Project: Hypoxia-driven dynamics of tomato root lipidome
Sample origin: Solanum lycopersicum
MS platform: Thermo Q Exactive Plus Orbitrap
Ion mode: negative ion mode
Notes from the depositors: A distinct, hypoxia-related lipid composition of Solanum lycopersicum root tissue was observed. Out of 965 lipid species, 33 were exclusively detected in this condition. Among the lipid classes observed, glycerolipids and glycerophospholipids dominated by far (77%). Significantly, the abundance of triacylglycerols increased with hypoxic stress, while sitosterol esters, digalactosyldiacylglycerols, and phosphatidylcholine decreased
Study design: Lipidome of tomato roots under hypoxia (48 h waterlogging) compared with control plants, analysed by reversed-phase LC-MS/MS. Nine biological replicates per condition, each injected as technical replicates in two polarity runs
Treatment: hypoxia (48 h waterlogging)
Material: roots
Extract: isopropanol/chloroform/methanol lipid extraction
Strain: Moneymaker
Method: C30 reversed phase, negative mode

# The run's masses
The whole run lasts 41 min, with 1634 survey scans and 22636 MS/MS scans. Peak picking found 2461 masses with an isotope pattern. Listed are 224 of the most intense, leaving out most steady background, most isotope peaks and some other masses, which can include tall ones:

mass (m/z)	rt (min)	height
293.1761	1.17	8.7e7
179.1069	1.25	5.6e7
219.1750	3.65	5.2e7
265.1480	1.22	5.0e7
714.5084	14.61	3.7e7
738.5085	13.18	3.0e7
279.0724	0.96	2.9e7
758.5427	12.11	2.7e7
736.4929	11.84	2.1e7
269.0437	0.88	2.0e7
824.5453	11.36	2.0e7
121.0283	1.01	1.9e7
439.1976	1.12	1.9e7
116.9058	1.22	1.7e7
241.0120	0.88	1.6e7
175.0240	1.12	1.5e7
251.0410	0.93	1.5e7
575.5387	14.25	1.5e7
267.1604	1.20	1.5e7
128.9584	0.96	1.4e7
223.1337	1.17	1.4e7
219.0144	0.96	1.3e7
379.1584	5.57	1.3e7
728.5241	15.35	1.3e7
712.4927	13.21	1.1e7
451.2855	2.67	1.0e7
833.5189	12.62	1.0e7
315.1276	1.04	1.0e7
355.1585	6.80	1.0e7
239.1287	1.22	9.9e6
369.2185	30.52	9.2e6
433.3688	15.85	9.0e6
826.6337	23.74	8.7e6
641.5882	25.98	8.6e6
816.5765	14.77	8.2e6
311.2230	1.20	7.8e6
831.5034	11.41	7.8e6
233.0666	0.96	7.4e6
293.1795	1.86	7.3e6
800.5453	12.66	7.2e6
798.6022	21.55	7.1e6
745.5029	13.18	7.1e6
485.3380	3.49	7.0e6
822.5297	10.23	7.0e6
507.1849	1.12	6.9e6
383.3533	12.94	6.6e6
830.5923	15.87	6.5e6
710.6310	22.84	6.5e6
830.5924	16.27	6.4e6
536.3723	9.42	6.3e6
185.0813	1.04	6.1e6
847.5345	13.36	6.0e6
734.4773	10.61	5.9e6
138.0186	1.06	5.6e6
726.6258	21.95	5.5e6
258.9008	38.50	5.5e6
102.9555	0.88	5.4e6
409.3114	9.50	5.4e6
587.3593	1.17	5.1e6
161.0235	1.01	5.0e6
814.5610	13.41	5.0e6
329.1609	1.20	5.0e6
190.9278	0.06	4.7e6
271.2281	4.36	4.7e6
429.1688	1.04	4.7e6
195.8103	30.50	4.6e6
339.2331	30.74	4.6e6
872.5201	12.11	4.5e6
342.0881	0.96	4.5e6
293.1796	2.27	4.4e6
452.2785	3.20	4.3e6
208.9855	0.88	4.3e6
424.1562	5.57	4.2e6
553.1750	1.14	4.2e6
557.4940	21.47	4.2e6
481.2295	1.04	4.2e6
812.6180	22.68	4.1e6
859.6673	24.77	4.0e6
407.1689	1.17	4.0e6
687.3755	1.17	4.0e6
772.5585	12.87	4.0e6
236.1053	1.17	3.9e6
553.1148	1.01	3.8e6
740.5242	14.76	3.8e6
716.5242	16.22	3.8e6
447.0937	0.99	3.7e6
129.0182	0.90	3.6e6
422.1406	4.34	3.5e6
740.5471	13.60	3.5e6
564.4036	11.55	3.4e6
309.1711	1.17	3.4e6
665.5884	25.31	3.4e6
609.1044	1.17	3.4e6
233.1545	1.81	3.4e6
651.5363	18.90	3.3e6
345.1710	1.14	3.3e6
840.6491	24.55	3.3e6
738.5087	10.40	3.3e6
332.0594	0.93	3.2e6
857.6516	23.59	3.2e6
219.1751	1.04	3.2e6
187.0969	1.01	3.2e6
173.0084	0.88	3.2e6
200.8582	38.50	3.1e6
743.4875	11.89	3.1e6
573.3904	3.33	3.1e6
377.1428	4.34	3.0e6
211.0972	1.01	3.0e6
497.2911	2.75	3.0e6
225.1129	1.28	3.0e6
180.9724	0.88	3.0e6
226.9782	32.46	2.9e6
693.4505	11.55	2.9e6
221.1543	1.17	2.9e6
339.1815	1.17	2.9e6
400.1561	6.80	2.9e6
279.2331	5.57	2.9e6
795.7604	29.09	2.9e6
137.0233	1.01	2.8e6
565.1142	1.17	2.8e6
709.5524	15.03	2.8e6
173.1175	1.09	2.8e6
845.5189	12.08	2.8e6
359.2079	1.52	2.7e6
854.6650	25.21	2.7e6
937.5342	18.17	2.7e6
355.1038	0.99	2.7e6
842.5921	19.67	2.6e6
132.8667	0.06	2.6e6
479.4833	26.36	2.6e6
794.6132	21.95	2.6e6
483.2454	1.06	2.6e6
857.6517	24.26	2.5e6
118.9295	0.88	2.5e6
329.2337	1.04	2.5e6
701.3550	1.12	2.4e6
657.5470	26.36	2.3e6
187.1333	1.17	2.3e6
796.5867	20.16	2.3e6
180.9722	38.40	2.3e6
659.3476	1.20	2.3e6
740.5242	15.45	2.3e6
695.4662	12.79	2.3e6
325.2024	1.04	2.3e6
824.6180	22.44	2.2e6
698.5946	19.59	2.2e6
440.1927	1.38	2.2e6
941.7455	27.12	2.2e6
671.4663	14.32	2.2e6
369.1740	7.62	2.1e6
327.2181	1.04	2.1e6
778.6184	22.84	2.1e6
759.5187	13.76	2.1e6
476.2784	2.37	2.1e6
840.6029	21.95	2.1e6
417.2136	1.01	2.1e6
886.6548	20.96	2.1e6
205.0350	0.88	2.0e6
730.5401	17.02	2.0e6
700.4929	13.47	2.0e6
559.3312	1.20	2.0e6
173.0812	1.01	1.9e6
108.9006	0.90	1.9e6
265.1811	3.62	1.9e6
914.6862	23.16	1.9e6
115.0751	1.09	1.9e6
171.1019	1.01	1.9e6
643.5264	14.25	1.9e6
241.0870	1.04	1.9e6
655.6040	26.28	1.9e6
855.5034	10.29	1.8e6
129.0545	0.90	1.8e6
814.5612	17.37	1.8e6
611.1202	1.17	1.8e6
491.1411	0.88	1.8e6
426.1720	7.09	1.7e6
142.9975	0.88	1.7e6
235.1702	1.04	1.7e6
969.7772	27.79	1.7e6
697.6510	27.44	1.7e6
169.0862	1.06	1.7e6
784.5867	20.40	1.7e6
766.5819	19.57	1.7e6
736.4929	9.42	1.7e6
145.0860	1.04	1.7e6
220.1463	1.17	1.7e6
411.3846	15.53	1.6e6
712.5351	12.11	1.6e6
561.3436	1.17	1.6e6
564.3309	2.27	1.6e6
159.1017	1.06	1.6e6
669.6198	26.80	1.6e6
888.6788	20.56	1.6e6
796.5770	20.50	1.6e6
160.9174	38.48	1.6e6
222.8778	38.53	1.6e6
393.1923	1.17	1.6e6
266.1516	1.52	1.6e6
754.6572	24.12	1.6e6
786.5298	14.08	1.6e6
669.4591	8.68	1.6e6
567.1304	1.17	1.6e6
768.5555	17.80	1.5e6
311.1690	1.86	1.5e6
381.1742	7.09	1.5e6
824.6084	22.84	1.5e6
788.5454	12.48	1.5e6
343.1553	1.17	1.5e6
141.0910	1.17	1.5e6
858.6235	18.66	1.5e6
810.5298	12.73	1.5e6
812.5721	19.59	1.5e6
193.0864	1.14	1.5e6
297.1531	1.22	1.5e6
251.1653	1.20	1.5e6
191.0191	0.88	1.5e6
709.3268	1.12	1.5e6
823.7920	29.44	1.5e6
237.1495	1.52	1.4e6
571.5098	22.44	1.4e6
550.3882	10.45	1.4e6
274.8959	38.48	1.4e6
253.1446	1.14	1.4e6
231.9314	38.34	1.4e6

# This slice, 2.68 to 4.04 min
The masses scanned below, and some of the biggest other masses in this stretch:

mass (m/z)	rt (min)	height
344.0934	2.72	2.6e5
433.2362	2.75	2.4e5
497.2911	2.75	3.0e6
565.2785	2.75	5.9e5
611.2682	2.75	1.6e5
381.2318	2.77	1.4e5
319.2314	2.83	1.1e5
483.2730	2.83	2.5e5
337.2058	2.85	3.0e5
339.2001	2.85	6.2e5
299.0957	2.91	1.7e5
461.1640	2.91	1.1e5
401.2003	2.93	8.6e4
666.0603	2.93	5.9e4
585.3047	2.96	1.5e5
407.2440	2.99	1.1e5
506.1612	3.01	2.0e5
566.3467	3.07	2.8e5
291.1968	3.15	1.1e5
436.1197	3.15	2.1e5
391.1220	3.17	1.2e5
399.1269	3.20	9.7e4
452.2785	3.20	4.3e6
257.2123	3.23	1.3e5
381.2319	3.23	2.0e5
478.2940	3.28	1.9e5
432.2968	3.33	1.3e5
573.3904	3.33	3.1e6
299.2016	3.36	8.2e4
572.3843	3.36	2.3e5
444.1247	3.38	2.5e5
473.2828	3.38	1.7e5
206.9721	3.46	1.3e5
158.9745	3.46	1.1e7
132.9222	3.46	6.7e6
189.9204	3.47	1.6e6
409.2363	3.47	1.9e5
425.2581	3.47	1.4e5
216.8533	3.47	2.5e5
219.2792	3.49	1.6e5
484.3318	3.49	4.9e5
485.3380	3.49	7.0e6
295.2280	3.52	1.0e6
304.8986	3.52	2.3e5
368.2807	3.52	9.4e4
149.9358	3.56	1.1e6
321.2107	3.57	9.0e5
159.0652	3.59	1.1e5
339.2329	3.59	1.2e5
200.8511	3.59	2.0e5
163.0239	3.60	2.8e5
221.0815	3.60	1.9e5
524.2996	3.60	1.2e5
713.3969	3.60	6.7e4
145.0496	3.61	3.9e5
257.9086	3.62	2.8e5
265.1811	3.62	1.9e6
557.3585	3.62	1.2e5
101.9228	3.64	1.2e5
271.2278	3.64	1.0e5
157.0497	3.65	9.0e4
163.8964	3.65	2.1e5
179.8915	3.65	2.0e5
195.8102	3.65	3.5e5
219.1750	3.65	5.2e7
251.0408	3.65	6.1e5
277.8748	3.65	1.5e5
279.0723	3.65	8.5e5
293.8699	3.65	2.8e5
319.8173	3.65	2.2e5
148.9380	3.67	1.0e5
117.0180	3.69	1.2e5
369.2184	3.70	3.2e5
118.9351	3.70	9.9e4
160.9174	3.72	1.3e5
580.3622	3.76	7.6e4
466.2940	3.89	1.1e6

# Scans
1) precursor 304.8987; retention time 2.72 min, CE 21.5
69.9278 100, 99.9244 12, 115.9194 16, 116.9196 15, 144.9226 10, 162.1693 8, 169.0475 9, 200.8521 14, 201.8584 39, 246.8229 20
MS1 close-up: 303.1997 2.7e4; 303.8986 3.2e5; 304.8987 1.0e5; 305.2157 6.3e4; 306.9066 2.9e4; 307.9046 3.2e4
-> Reads as inorganic or metal-containing ion. Estimated probability 0.65.

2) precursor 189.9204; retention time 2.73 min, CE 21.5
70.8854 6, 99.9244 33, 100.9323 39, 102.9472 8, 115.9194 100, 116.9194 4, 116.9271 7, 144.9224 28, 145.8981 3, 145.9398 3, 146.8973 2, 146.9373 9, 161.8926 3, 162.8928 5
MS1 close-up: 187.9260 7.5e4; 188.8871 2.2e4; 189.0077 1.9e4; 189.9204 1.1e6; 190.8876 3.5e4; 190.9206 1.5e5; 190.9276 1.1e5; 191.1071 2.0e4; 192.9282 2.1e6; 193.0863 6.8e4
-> Reads as inorganic or metal-containing ion. Estimated probability 0.80.

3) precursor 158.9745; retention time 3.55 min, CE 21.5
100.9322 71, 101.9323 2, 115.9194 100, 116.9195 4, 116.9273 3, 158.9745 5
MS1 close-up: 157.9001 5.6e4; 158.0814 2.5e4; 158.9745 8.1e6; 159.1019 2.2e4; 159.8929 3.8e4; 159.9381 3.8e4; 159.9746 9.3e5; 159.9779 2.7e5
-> Reads as inorganic or metal-containing ion. Estimated probability 0.80.

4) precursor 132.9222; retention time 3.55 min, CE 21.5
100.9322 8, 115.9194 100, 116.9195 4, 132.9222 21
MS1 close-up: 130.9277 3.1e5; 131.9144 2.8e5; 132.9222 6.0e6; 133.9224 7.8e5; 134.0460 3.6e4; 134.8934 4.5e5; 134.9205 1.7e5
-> Reads as inorganic or metal-containing ion. A better scan would help confirm this. Estimated probability 0.78.

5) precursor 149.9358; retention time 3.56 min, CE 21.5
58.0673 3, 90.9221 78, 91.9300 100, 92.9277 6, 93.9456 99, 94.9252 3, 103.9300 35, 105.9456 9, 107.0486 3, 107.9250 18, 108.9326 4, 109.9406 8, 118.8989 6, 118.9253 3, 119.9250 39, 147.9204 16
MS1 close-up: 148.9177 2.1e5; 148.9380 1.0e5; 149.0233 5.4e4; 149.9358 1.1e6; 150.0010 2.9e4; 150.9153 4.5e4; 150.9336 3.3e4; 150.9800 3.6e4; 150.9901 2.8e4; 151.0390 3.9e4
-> Reads as inorganic or metal-containing ion. Estimated probability 0.80.

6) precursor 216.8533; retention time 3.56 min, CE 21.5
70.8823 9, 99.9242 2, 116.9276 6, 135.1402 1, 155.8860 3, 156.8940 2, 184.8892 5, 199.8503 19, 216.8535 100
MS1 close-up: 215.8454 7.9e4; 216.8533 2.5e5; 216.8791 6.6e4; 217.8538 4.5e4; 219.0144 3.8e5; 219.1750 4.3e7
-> Reads as inorganic or metal-containing ion. Estimated probability 0.80.

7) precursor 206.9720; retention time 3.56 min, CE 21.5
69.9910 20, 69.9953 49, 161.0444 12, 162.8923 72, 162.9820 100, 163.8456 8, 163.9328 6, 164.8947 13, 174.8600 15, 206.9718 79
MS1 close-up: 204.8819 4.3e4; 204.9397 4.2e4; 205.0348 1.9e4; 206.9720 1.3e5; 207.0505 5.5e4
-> Reads as inorganic or metal-containing ion. Estimated probability 0.80.

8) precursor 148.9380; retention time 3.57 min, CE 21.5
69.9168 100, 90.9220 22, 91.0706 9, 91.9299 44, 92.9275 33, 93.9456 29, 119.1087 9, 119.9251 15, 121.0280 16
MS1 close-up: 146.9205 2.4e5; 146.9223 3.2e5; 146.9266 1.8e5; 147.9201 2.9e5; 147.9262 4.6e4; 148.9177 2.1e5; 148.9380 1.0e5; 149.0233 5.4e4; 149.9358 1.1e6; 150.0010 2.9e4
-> Reads as inorganic or metal-containing ion. Estimated probability 0.80. The spectrum may be mixed.

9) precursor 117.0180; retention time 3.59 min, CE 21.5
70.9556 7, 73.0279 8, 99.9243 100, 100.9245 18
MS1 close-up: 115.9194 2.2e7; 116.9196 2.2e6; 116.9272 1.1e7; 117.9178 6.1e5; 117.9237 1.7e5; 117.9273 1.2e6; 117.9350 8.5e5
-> Reads as inorganic or metal-containing ion. Estimated probability 0.80. The spectrum may be mixed.

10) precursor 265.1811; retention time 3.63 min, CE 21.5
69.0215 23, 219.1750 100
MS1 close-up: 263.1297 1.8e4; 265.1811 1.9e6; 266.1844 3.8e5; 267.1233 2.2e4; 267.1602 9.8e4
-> Composition C16H25O3-; not identified further. Estimated probability 0.99.
Fragment ions: 219.1750 C15H23O-

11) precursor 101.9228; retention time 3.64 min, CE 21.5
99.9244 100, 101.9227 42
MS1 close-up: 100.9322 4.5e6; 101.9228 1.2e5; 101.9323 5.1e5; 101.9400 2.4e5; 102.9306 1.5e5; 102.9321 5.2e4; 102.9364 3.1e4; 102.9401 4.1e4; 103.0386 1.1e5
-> Reads as inorganic or metal-containing ion. A better scan would help confirm this. Estimated probability 0.78. The spectrum may be mixed.

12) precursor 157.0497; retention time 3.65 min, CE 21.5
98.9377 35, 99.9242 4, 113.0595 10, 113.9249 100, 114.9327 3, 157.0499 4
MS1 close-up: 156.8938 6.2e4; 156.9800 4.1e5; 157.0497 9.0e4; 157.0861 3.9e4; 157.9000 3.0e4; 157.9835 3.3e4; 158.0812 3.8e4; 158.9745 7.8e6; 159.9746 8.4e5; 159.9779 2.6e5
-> Reads as inorganic or metal-containing ion. Estimated probability 0.80. The spectrum may be mixed.

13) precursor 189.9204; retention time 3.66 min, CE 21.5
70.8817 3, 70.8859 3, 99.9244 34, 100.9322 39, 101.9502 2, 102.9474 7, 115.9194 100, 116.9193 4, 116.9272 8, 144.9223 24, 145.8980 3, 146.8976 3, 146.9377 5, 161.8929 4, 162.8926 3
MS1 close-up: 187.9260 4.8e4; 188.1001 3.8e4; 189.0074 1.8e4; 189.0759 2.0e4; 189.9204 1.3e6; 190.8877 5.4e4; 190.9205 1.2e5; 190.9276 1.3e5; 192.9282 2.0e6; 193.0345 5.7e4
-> Reads as inorganic or metal-containing ion. Estimated probability 0.80.

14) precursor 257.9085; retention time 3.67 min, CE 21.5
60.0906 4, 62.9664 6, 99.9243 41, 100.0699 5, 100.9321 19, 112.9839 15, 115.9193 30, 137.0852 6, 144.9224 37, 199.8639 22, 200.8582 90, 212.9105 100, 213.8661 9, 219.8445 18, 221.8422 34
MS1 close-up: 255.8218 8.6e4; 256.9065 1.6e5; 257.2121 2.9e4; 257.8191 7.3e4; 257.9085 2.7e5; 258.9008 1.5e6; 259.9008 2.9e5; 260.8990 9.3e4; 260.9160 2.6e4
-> Reads as inorganic or metal-containing ion. Estimated probability 0.80.

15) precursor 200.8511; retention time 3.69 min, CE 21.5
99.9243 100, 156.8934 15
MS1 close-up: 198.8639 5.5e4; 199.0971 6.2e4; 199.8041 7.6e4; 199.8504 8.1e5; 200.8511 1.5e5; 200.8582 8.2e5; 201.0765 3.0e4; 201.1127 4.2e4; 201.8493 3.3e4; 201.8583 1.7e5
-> Reads as inorganic or metal-containing ion. A better scan would help confirm this. Estimated probability 0.78. The spectrum may be mixed.

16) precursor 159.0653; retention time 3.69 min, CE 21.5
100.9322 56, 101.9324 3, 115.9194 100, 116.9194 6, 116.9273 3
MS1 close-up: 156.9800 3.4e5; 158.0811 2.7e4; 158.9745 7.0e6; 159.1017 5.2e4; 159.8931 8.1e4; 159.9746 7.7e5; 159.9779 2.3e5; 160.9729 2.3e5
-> Reads as inorganic or metal-containing ion. Estimated probability 0.80. The spectrum may be mixed.

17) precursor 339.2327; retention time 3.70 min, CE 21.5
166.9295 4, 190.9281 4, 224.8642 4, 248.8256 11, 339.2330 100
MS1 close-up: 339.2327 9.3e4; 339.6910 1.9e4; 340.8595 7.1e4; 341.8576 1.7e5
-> Composition C23H31O2-; not identified further. A better scan would help confirm this.

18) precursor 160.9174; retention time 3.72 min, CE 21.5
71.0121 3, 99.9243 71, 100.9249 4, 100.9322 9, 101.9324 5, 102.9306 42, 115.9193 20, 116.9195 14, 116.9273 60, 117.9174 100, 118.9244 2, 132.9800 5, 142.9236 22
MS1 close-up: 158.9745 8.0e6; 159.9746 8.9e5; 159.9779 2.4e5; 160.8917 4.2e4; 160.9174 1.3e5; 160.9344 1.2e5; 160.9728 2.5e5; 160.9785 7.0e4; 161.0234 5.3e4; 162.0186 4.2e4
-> Reads as inorganic or metal-containing ion. Estimated probability 0.80. The spectrum may be mixed.

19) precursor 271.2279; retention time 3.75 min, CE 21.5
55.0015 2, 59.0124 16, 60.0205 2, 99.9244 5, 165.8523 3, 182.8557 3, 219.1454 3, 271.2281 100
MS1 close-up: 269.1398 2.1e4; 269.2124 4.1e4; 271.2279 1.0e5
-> Tentative composition C16H31O3-.

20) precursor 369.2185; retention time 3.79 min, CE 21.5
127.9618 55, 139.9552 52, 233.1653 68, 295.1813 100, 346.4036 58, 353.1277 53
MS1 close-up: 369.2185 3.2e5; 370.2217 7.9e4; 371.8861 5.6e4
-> Tentative composition C22H29N2O3-. A better scan would help confirm this. Much of the strong signal is not assigned to this ion.

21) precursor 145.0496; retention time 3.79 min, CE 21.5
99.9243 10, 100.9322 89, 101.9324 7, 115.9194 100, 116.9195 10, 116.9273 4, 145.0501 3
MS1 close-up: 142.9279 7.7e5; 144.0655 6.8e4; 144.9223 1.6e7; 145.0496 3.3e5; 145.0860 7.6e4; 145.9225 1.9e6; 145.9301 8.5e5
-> Reads as inorganic or metal-containing ion. Estimated probability 0.80. The spectrum may be mixed.

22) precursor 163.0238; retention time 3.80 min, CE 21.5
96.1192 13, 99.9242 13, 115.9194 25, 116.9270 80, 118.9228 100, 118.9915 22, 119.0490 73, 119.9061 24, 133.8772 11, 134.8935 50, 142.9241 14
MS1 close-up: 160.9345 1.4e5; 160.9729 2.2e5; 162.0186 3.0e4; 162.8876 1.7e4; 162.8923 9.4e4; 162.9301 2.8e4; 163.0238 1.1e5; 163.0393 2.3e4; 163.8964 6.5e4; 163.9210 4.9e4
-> Reads as inorganic or metal-containing ion. Estimated probability 0.80. The spectrum may be mixed.

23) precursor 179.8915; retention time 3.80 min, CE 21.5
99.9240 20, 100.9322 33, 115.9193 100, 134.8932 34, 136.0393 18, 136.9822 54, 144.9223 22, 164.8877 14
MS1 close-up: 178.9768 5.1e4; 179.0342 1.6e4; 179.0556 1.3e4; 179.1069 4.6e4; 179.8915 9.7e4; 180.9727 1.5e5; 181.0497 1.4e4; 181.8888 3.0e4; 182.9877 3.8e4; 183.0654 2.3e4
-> Reads as inorganic or metal-containing ion. Estimated probability 0.80.

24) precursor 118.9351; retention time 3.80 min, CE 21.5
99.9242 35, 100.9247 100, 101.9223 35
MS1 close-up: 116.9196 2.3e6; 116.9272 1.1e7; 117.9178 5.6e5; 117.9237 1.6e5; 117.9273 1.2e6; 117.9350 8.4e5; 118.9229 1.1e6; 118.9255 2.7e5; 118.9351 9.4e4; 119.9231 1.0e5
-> Reads as inorganic or metal-containing ion. A better scan would help confirm this. Estimated probability 0.78. The spectrum may be mixed.

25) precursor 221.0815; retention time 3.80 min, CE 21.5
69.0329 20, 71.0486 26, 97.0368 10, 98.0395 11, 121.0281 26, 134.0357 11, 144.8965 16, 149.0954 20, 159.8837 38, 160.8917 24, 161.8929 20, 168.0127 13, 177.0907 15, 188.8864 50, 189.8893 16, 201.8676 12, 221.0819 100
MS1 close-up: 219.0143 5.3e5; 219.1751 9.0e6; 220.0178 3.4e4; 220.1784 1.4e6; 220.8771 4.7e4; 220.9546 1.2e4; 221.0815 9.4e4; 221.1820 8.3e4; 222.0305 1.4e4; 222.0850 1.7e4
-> [M-H]- of C12H14O4; best candidate, uncertain: Monobutyl phthalate, CCCCOC(=O)c1ccccc1C(=O)O. The spectrum may be mixed.

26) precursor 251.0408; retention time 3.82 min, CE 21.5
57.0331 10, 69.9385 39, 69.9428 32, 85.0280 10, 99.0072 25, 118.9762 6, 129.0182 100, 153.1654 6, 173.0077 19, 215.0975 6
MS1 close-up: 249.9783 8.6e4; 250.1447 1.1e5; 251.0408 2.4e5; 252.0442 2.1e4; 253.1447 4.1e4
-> Composition C8H11O9-; not identified further.

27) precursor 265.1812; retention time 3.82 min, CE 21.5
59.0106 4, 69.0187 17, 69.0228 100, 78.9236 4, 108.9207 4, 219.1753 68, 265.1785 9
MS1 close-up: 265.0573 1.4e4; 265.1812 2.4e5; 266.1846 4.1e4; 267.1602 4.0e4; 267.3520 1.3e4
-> Tentative composition C16H25O3-. Much of the strong signal is not assigned to this ion.

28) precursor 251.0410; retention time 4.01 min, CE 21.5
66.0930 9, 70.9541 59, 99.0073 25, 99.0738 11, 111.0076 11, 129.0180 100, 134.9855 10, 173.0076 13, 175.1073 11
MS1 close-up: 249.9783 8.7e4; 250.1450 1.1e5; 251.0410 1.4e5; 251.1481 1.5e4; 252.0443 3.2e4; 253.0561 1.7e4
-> Tentative composition C8H11O9-.

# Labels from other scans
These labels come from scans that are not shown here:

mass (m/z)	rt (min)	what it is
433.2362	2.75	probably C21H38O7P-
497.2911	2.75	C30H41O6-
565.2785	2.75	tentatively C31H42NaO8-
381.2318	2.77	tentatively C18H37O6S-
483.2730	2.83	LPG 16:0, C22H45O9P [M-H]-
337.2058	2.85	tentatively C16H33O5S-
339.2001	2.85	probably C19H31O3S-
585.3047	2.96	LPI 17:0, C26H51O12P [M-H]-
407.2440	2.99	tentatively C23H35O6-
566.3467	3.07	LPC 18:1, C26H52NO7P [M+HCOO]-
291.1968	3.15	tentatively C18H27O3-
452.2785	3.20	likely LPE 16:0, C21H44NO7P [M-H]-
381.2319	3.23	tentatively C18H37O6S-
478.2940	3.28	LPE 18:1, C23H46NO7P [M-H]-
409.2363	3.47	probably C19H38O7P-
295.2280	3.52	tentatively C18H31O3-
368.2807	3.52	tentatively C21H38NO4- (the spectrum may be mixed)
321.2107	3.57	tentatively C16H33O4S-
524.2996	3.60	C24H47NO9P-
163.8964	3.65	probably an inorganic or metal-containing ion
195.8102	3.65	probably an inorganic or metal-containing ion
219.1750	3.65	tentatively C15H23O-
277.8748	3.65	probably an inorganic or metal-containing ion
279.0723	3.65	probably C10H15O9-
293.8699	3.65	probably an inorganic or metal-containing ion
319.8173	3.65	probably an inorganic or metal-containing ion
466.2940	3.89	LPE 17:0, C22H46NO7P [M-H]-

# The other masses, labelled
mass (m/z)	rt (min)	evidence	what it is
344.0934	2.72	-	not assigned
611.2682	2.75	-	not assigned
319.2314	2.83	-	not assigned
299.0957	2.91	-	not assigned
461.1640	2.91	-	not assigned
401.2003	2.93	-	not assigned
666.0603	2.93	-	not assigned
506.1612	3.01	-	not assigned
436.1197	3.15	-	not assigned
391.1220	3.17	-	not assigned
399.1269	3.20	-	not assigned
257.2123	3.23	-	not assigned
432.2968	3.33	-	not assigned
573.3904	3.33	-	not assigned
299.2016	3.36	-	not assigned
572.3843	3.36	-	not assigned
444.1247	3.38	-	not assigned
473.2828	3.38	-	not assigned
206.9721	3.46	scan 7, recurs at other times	probably an inorganic or metal-containing ion (perhaps background, or a peak's tail)
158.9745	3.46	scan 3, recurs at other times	probably an inorganic or metal-containing ion (perhaps background, or a peak's tail)
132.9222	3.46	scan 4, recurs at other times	probably an inorganic or metal-containing ion (perhaps background, or a peak's tail)
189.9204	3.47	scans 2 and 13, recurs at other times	probably an inorganic or metal-containing ion (perhaps background, or a peak's tail)
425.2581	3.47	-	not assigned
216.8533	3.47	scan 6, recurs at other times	probably an inorganic or metal-containing ion (perhaps background, or a peak's tail)
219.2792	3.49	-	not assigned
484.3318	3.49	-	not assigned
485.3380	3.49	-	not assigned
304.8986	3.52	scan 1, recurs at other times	probably an inorganic or metal-containing ion (perhaps background, or a peak's tail)
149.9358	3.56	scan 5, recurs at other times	probably an inorganic or metal-containing ion (perhaps background, or a peak's tail)
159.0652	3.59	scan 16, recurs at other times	probably an inorganic or metal-containing ion (perhaps background, or a peak's tail)
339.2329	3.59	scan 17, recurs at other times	probably C23H31O2- (perhaps background, or a peak's tail)
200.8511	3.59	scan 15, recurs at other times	probably an inorganic or metal-containing ion (perhaps background, or a peak's tail)
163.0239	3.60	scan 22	probably an inorganic or metal-containing ion
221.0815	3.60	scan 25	tentatively Monobutyl phthalate, C12H14O4 [M-H]- (the spectrum may be mixed), usually a lab contaminant
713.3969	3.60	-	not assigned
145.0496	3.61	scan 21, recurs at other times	probably an inorganic or metal-containing ion (perhaps background, or a peak's tail)
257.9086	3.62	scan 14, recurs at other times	probably an inorganic or metal-containing ion (perhaps background, or a peak's tail)
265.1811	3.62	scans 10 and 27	C16H25O3-
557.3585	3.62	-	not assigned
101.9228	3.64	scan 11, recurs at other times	probably an inorganic or metal-containing ion (perhaps background, or a peak's tail)
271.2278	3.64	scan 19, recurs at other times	tentatively C16H31O3- (perhaps background, or a peak's tail)
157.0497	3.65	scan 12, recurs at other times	probably an inorganic or metal-containing ion (perhaps background, or a peak's tail)
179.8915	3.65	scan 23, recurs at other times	probably an inorganic or metal-containing ion (perhaps background, or a peak's tail)
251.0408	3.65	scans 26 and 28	probably C8H11O9-
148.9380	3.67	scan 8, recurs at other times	probably an inorganic or metal-containing ion (perhaps background, or a peak's tail)
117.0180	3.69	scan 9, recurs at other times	probably an inorganic or metal-containing ion (perhaps background, or a peak's tail)
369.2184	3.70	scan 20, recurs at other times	tentatively C22H29N2O3- (the spectrum may be mixed) (perhaps background, or a peak's tail)
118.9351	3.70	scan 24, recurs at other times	probably an inorganic or metal-containing ion (perhaps background, or a peak's tail)
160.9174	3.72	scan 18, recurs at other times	probably an inorganic or metal-containing ion (perhaps background, or a peak's tail)
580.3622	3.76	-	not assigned